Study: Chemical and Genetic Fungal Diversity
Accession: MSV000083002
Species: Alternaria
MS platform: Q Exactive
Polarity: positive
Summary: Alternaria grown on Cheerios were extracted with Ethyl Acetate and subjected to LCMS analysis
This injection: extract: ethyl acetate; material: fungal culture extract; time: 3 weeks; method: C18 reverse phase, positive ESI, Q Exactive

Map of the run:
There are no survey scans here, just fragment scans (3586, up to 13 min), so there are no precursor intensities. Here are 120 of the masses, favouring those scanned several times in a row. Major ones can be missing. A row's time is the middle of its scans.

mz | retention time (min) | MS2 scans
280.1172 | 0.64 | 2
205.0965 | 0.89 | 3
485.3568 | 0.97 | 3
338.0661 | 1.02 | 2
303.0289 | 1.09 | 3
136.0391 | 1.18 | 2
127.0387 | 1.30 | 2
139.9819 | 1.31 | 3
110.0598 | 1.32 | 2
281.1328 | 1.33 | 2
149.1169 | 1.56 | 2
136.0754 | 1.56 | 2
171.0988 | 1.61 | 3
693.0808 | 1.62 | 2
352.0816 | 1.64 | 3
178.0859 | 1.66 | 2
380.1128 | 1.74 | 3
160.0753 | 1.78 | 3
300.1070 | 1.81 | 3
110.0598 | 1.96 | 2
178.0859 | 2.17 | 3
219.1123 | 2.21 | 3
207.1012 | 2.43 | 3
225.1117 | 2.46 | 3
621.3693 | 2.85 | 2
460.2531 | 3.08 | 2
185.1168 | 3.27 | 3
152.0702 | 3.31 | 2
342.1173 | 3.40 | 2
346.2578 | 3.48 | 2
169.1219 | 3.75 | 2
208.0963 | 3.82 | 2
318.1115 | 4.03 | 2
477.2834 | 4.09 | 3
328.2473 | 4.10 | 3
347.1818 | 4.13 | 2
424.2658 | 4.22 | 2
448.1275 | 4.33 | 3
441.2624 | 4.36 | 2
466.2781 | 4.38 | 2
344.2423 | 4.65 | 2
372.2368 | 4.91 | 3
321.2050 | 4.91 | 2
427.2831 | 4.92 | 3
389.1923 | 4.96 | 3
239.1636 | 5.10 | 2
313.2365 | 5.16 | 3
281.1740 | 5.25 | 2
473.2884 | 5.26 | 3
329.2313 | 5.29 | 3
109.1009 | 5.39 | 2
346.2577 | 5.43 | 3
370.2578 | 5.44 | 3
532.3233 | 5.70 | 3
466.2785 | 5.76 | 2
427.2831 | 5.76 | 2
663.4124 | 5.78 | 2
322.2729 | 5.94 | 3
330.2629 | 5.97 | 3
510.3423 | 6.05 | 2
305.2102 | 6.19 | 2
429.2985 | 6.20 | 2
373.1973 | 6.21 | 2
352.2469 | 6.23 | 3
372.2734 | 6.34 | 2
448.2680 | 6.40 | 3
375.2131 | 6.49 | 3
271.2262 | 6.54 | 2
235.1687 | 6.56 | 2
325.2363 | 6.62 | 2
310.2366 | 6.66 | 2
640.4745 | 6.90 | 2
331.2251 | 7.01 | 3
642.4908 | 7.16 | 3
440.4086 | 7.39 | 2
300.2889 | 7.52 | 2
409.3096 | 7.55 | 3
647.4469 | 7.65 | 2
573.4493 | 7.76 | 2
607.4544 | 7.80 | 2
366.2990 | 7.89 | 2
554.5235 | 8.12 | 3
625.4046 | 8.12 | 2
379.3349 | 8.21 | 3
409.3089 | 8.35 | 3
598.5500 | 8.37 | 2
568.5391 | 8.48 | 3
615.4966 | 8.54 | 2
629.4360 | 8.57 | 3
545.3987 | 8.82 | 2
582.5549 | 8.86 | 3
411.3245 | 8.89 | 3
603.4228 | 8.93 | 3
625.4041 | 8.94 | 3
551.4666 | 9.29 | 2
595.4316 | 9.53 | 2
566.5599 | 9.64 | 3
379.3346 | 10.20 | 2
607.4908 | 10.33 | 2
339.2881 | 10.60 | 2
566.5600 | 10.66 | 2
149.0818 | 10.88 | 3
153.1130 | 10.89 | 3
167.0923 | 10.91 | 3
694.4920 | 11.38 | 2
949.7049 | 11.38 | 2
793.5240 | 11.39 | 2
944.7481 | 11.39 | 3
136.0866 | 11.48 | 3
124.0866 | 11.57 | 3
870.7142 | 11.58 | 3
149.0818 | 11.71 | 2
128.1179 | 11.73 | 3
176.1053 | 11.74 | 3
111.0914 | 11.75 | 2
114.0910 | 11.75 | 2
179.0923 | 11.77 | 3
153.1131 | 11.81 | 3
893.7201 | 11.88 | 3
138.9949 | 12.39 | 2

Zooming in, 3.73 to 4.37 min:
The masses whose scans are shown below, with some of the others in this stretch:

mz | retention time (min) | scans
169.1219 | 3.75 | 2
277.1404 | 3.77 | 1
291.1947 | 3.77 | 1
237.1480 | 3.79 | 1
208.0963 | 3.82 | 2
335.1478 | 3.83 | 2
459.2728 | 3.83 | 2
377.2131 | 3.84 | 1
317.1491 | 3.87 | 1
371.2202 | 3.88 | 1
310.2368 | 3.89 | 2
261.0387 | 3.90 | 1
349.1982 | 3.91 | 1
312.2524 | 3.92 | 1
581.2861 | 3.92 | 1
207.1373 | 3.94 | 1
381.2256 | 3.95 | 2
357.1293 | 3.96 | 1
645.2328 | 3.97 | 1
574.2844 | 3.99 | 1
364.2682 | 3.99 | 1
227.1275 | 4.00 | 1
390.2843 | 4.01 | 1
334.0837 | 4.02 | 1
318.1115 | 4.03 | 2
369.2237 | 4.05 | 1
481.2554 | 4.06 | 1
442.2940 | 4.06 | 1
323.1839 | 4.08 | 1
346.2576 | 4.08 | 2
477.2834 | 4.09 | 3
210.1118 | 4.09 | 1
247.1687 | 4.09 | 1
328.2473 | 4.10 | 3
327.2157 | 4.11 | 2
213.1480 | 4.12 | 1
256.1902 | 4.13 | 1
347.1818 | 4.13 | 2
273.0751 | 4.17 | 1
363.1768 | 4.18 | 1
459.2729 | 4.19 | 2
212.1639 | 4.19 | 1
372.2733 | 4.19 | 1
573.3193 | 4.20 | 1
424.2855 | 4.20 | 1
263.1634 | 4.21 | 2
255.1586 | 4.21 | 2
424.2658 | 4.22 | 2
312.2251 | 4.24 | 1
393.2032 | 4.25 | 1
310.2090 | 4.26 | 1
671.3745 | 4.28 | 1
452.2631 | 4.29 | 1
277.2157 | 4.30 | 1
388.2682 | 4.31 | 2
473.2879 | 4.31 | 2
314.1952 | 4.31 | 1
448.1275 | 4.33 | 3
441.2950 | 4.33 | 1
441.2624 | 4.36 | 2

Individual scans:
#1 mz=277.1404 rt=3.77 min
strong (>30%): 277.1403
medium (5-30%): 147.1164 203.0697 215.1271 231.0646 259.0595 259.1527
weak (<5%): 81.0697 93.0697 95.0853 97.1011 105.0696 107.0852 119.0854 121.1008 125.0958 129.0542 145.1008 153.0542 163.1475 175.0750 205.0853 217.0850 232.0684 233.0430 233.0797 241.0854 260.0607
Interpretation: The ion is C14H22NaO4+. Another ion of the same compound would help confirm this.

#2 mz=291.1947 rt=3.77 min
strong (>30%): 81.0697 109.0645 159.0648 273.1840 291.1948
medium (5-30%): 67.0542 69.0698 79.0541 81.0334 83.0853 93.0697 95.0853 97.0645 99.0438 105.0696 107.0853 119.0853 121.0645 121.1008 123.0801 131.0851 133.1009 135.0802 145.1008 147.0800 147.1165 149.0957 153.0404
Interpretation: The ion is C18H27O3+.
Peak assignments: 291.1948: C18H27O3+ (precursor); 273.1840: C18H25O2+ (loss of H2O); 149.0957: C10H13O+; 147.1165: C11H15+; 147.0800: C10H11O+; 145.1008: C11H13+; 135.0802: C9H11O+; 131.0851: C10H11+; 123.0801: C8H11O+; 121.0645: C8H9O+; 119.0853: C9H11+; 109.0645: C7H9O+; 107.0853: C8H11+; 105.0696: C8H9+; 99.0438: C5H7O2+; 97.0645: C6H9O+; 95.0853: C7H11+; 93.0697: C7H9+; 83.0853: C6H11+; 81.0697: C6H9+; 81.0334: C5H5O+; 79.0541: C6H7+; 69.0698: C5H9+; 67.0542: C5H7+

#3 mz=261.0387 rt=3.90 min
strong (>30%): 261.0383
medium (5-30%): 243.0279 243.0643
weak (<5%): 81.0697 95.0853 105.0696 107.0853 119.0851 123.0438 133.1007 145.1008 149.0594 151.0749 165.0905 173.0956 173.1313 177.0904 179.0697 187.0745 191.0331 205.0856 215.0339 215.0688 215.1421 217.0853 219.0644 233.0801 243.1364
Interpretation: Probably not a sample metabolite as such: calcium adduct ion, CaC7H13N2O6+.

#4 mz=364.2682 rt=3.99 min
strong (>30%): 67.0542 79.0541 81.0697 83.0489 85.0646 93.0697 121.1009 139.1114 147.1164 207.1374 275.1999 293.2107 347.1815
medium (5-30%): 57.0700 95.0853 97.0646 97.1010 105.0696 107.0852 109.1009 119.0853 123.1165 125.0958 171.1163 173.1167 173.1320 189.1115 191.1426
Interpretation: A weak lead: FA 18:1;O4, C18H34O6, [M+NH4]+.
Peak assignments: 293.2107: C18H29O3+; 275.1999: C18H27O2+; 191.1426: C13H19O+; 189.1115: C9H17O4+; 173.1320: C13H17+; 173.1167: C9H17O3+; 171.1163: C13H15+; 147.1164: C11H15+; 139.1114: C9H15O+; 125.0958: C8H13O+; 123.1165: C9H15+; 119.0853: C9H11+; 109.1009: C8H13+; 107.0852: C8H11+; 105.0696: C8H9+; 97.1010: C7H13+; 97.0646: C6H9O+; 95.0853: C7H11+; 93.0697: C7H9+; 85.0646: C5H9O+; 83.0489: C5H7O+; 81.0697: C6H9+; 79.0541: C6H7+; 67.0542: C5H7+; 57.0700: C4H9+

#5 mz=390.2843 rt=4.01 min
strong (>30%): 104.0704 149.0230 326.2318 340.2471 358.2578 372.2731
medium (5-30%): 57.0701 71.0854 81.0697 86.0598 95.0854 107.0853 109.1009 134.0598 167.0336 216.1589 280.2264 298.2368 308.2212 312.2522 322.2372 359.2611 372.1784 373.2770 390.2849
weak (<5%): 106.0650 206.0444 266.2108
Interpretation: Tentative composition C20H40NO6+.
Peak assignments: 390.2849: C20H40NO6+ (precursor); 372.2731: C20H38NO5+ (loss of H2O); 358.2578: C19H36NO5+ (loss of CH4O); 340.2471: C19H34NO4+; 326.2318: C18H32NO4+; 322.2372: C19H32NO3+; 312.2522: C18H34NO3+ (loss of C2H6O3); 308.2212: C18H30NO3+; 298.2368: C17H32NO3+ (loss of C3H8O3); 280.2264: C17H30NO2+; 216.1589: C11H22NO3+; 167.0336: C8H7O4+; 149.0230: C8H5O3+; 134.0598: C8H8NO+; 109.1009: C8H13+; 107.0853: C8H11+; 106.0650: C7H8N+; 104.0704: C4H10NO2+; 95.0854: C7H11+; 86.0598: C4H8NO+; 81.0697: C6H9+; 71.0854: C5H11+; 57.0701: C4H9+

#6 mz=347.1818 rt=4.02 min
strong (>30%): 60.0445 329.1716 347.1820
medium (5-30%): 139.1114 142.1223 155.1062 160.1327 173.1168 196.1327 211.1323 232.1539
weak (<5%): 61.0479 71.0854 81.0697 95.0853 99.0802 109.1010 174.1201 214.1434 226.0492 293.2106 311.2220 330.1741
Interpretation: The ion is C18H28NaO5+. This scan alone may not settle the call.

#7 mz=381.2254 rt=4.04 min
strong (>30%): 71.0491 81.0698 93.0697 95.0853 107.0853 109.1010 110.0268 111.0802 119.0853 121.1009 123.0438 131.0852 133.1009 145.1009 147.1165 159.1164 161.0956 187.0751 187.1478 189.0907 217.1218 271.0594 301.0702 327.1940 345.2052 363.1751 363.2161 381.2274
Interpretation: The ion is C21H33O6+.
Peak assignments: 381.2274: C21H33O6+ (precursor); 363.2161: C21H31O5+ (loss of H2O); 345.2052: C21H29O4+ (loss of 2 H2O); 327.1940: C21H27O3+ (loss of 3 H2O); 217.1218: C14H17O2+; 189.0907: C12H13O2+; 187.1478: C14H19+; 187.0751: C12H11O2+; 161.0956: C11H13O+; 159.1164: C12H15+; 147.1165: C11H15+; 145.1009: C11H13+; 131.0852: C10H11+; 123.0438: C7H7O2+; 119.0853: C9H11+; 111.0802: C7H11O+; 109.1010: C8H13+; 107.0853: C8H11+; 95.0853: C7H11+; 93.0697: C7H9+; 81.0698: C6H9+; 71.0491: C4H7O+

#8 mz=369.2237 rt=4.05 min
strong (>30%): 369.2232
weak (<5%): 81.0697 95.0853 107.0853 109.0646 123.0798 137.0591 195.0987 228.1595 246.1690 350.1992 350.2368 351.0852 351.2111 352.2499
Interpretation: Comes out with scan 4, and the two masses fit one molecule, C18H34O6, as [M+NH4]+ there and [M+Na]+ here. The ion is then C18H34NaO6+.

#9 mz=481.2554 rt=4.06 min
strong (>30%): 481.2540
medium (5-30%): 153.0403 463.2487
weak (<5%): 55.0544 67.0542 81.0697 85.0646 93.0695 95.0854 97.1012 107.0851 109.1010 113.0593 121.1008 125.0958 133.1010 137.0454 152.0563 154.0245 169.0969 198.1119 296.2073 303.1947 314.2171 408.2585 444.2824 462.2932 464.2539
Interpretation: Tentative composition C27H38NaO6+. Another ion of the same compound would help confirm this.

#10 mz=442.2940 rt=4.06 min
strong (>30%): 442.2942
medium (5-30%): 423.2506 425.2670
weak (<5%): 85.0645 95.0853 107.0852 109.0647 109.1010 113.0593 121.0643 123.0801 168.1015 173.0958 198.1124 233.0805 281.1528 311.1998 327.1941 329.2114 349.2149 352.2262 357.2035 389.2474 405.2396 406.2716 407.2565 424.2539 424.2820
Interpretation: The ion is C27H40NO4+.
Peak assignments: 442.2942: C27H40NO4+ (precursor); 425.2670: C27H37O4+ (loss of NH3); 407.2565: C27H35O3+ (loss of H2O + NH3); 389.2474: C27H33O2+ (loss of 2 H2O + NH3); 352.2262: C23H30NO2+ (loss of C4H10O2); 349.2149: C24H29O2+; 327.1941: C21H27O3+; 311.1998: C21H27O2+; 281.1528: C19H21O2+; 233.0805: C13H13O4+; 198.1124: C10H16NO3+; 173.0958: C12H13O+; 168.1015: C9H14NO2+; 123.0801: C8H11O+; 121.0643: C8H9O+; 113.0593: C6H9O2+; 109.1010: C8H13+; 109.0647: C7H9O+; 107.0852: C8H11+; 95.0853: C7H11+; 85.0645: C5H9O+

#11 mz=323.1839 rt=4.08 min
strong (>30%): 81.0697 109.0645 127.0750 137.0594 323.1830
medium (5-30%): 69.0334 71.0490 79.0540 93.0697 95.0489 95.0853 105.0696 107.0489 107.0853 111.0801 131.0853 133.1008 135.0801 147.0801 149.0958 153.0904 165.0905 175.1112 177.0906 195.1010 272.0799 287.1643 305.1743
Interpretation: The ion is C18H27O5+.
Peak assignments: 323.1830: C18H27O5+ (precursor); 305.1743: C18H25O4+ (loss of H2O); 287.1643: C18H23O3+ (loss of 2 H2O); 195.1010: C11H15O3+; 177.0906: C11H13O2+; 175.1112: C12H15O+; 165.0905: C10H13O2+; 153.0904: C9H13O2+; 149.0958: C10H13O+; 147.0801: C10H11O+; 137.0594: C8H9O2+; 135.0801: C9H11O+; 131.0853: C10H11+; 127.0750: C7H11O2+; 111.0801: C7H11O+; 109.0645: C7H9O+; 107.0853: C8H11+; 107.0489: C7H7O+; 105.0696: C8H9+; 95.0853: C7H11+; 95.0489: C6H7O+; 93.0697: C7H9+; 81.0697: C6H9+; 79.0540: C6H7+; 71.0490: C4H7O+; 69.0334: C4H5O+

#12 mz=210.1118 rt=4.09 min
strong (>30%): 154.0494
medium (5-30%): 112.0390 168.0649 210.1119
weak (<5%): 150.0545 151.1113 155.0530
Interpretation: Ion C11H16NO3+, likely [M+H]+ of C11H15NO3; structure open.
Peak assignments: 210.1119: C11H16NO3+ (precursor); 168.0649: C8H10NO3+ (loss of C3H6); 154.0494: C7H8NO3+ (loss of C4H8); 150.0545: C8H8NO2+ (loss of C3H8O); 112.0390: C5H6NO2+ (loss of C6H10O)

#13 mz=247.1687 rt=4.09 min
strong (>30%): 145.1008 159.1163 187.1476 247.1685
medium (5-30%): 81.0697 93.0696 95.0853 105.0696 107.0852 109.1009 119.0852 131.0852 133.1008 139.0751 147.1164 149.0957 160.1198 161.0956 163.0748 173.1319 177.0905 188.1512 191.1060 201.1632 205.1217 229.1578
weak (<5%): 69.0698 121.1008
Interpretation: The ion is C16H23O2+.
Peak assignments: 247.1685: C16H23O2+ (precursor); 229.1578: C16H21O+ (loss of H2O); 205.1217: C13H17O2+ (loss of C3H6); 201.1632: C15H21+ (loss of CH2O2); 191.1060: C12H15O2+ (loss of C4H8); 187.1476: C14H19+ (loss of C2H4O2); 177.0905: C11H13O2+ (loss of C5H10); 173.1319: C13H17+ (loss of C3H6O2); 163.0748: C10H11O2+ (loss of C6H12); 161.0956: C11H13O+ (loss of C5H10O); 159.1163: C12H15+ (loss of C4H8O2); 149.0957: C10H13O+ (loss of C6H10O); 147.1164: C11H15+; 145.1008: C11H13+; 139.0751: C8H11O2+; 131.0852: C10H11+; 119.0852: C9H11+; 109.1009: C8H13+; 107.0852: C8H11+; 105.0696: C8H9+; 95.0853: C7H11+; 93.0696: C7H9+; 81.0697: C6H9+; 69.0698: C5H9+

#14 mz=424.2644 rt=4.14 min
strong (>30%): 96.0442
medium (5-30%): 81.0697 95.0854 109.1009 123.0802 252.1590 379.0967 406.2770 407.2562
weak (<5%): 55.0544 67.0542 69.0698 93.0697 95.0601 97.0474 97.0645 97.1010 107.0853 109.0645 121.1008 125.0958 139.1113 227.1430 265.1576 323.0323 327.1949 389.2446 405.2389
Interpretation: Small ions: 123.0802 C8H11O+, 109.1009 C8H13+, 96.0442 C5H6NO+, 95.0854 C7H11+, 81.0697 C6H9+.

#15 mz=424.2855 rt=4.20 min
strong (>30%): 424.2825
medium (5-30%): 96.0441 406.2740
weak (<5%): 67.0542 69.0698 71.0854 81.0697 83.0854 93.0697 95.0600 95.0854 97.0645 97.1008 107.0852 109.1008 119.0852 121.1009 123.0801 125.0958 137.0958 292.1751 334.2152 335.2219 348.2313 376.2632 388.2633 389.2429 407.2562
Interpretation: Precursor loses H2O to 406.2740. Small ions: 137.0958 C9H13O+, 125.0958 C8H13O+, 123.0801 C8H11O+, 119.0852 C9H11+, 109.1008 C8H13+, 107.0852 C8H11+, 97.0645 C6H9O+, 96.0441 C5H6NO+, 95.0854 C7H11+, 95.0600 C5H7N2+, 93.0697 C7H9+, 83.0854 C6H11+, 81.0697 C6H9+, 71.0854 C5H11+, 69.0698 C5H9+, 67.0542 C5H7+.

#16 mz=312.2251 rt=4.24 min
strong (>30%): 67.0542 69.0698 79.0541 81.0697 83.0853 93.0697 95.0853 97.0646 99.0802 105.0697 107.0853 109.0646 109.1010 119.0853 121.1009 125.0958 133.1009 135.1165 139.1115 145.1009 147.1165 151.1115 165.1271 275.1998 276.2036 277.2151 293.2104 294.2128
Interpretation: Tentative composition C18H31O4+. What was isolated is the M+1 isotope of that ion.

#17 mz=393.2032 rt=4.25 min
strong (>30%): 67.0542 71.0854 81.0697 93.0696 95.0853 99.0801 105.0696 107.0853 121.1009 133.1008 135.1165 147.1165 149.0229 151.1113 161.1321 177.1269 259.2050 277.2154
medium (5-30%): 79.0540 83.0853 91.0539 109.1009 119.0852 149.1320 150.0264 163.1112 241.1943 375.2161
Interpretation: Small ions: 163.1112 C11H15O+, 161.1321 C12H17+, 151.1113 C10H15O+, 149.1320 C11H17+, 147.1165 C11H15+, 135.1165 C10H15+, 119.0852 C9H11+, 109.1009 C8H13+, 107.0853 C8H11+, 105.0696 C8H9+, 99.0801 C6H11O+, 95.0853 C7H11+, 93.0696 C7H9+, 91.0539 C7H7+, 83.0853 C6H11+, 81.0697 C6H9+, 79.0540 C6H7+, 71.0854 C5H11+, 67.0542 C5H7+.

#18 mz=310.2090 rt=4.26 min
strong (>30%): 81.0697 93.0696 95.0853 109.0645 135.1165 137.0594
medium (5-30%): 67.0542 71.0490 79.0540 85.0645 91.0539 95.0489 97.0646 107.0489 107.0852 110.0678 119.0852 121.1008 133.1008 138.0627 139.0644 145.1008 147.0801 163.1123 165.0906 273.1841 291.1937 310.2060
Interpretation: Small ions: 109.0645 C7H9O+, 107.0852 C8H11+, 107.0489 C7H7O+, 97.0646 C6H9O+, 95.0853 C7H11+, 95.0489 C6H7O+, 93.0696 C7H9+, 91.0539 C7H7+, 85.0645 C5H9O+, 81.0697 C6H9+, 79.0540 C6H7+, 71.0490 C4H7O+, 67.0542 C5H7+. Tentative formulas, best first: C14H29N3NaO3+ 0.10.

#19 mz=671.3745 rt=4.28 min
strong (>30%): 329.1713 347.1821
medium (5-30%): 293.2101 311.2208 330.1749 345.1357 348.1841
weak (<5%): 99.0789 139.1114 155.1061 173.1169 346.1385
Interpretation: Tentative composition C36H56NaO10+.
Peak assignments: 347.1821: C18H28NaO5+; 329.1713: C18H26NaO4+; 311.2208: C18H31O4+; 293.2101: C18H29O3+; 139.1114: C9H15O+

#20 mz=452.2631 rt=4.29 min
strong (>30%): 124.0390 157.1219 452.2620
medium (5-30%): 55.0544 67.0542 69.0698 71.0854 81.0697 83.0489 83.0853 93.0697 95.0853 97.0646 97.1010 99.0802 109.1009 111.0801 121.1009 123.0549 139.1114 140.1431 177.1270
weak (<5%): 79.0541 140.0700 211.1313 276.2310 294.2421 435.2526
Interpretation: Tentative formulas, best first: C24H38NO7+ 0.87. If C24H38NO7+: fragments: 294.2421 C18H32NO2+, 276.2310 C18H30NO+, 177.1270 C12H17O+, 157.1219 C9H17O2+, 139.1114 C9H15O+, 111.0801 C7H11O+, 109.1009 C8H13+, 99.0802 C6H11O+, 97.1010 C7H13+, 97.0646 C6H9O+, 95.0853 C7H11+, 93.0697 C7H9+, 83.0853 C6H11+, 83.0489 C5H7O+, 81.0697 C6H9+, 79.0541 C6H7+, 71.0854 C5H11+, 69.0698 C5H9+, 67.0542 C5H7+, 55.0544 C4H7+.

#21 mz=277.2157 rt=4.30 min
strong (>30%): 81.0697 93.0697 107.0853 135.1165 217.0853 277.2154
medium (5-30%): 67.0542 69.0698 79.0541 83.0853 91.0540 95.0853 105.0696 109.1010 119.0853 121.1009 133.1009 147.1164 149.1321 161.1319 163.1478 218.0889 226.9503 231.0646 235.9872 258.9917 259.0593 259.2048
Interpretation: The ion is C18H29O2+.
Peak assignments: 277.2154: C18H29O2+ (precursor); 259.2048: C18H27O+ (loss of H2O); 163.1478: C12H19+; 161.1319: C12H17+; 149.1321: C11H17+; 147.1164: C11H15+; 135.1165: C10H15+; 119.0853: C9H11+; 109.1010: C8H13+; 107.0853: C8H11+; 105.0696: C8H9+; 95.0853: C7H11+; 93.0697: C7H9+; 91.0540: C7H7+; 83.0853: C6H11+; 81.0697: C6H9+; 79.0541: C6H7+; 69.0698: C5H9+; 67.0542: C5H7+

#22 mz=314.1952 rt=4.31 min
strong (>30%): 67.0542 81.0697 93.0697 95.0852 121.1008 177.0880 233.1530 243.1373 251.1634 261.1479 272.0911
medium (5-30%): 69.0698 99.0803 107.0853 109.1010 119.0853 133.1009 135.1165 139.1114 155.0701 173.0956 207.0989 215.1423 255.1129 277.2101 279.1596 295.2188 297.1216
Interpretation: Ion C16H28NO5+, likely [M+NH4]+ of C16H24O5; structure open. This scan alone may not settle the call.
Peak assignments: 261.1479: C16H21O3+ (loss of 2 H2O + NH3); 251.1634: C15H23O3+ (loss of CH5NO2); 243.1373: C16H19O2+; 233.1530: C15H21O2+; 215.1423: C15H19O+; 155.0701: C8H11O3+; 139.1114: C9H15O+; 135.1165: C10H15+; 119.0853: C9H11+; 109.1010: C8H13+; 107.0853: C8H11+; 99.0803: C6H11O+; 95.0852: C7H11+; 93.0697: C7H9+; 81.0697: C6H9+; 69.0698: C5H9+; 67.0542: C5H7+

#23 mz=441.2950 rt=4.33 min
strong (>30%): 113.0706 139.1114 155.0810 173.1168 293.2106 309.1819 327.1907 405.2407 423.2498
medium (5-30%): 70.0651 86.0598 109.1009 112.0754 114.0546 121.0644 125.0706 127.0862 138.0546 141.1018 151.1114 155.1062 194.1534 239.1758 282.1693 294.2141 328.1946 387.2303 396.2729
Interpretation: Tentative composition C23H41N2O6+. Another ion of the same compound would help confirm this.
Peak assignments: 396.2729: C22H38NO5+ (loss of CH3NO); 327.1907: C16H27N2O5+; 293.2106: C18H29O3+; 282.1693: C15H24NO4+; 239.1758: C13H23N2O2+; 194.1534: C12H20NO+; 173.1168: C9H17O3+; 155.1062: C9H15O2+; 155.0810: C7H11N2O2+; 151.1114: C10H15O+; 141.1018: C7H13N2O+; 139.1114: C9H15O+; 138.0546: C7H8NO2+; 127.0862: C6H11N2O+; 125.0706: C6H9N2O+; 121.0644: C8H9O+; 114.0546: C5H8NO2+; 113.0706: C5H9N2O+; 112.0754: C6H10NO+; 109.1009: C8H13+; 86.0598: C4H8NO+; 70.0651: C4H8N+

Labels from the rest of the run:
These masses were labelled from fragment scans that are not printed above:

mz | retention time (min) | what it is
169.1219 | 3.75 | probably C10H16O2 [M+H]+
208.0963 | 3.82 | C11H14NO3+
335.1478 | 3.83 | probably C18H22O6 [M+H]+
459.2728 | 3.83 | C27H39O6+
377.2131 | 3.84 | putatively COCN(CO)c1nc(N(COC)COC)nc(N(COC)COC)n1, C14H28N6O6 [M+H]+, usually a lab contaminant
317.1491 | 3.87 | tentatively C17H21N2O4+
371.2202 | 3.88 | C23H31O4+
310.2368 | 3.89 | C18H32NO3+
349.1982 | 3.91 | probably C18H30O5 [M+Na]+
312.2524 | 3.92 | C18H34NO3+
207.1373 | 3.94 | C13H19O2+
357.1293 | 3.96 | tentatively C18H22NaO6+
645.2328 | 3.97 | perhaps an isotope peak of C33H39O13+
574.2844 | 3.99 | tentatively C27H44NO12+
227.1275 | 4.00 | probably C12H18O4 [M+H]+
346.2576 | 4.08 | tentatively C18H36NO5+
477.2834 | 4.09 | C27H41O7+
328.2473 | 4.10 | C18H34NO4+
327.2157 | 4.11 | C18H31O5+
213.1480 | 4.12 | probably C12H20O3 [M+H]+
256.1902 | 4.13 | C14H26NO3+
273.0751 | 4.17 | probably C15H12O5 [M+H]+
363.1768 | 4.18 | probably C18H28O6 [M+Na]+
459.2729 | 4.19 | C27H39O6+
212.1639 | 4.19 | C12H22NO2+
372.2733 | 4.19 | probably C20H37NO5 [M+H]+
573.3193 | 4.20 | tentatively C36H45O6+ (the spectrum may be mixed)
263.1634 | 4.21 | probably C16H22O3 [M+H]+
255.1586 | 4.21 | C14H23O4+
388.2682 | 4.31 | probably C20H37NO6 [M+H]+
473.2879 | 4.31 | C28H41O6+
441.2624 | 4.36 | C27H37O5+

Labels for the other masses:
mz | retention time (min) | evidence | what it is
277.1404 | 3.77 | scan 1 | probably C14H22NaO4+
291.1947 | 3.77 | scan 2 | C18H27O3+
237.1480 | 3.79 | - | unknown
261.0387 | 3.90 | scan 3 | probably a calcium adduct ion
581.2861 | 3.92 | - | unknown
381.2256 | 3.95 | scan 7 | C21H33O6+
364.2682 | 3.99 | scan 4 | tentatively FA 18:1;O4, C18H34O6 [M+NH4]+
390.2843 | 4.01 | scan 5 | tentatively C20H40NO6+
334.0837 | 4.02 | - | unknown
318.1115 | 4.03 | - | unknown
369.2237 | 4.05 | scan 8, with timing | probably [M+Na]+ of the molecule that gives 364.2682 (tentatively FA 18:1;O4)
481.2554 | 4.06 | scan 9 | tentatively C27H38NaO6+
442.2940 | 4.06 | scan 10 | C27H40NO4+
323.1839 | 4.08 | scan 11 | C18H27O5+
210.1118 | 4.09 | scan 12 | probably C11H15NO3 [M+H]+
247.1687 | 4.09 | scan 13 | C16H23O2+
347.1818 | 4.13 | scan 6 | probably C18H28NaO5+
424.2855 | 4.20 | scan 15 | unknown
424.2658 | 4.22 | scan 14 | unknown
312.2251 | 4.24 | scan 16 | perhaps an isotope peak of C18H31O4+
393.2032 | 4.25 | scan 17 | unknown
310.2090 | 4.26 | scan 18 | unknown
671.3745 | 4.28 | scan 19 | tentatively C36H56NaO10+
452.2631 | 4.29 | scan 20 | unknown
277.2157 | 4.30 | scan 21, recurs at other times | C18H29O2+ (perhaps background, or a peak's tail)
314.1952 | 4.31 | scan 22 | probably C16H24O5 [M+NH4]+
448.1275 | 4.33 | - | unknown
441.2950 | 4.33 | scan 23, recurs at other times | tentatively C23H41N2O6+ (perhaps background, or a peak's tail)

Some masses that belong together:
- At 3.99 min, 2 masses probably come from one molecule, tentatively FA 18:1;O4 (C18H34O6): 364.2682 [M+NH4]+ and 369.2237 [M+Na]+.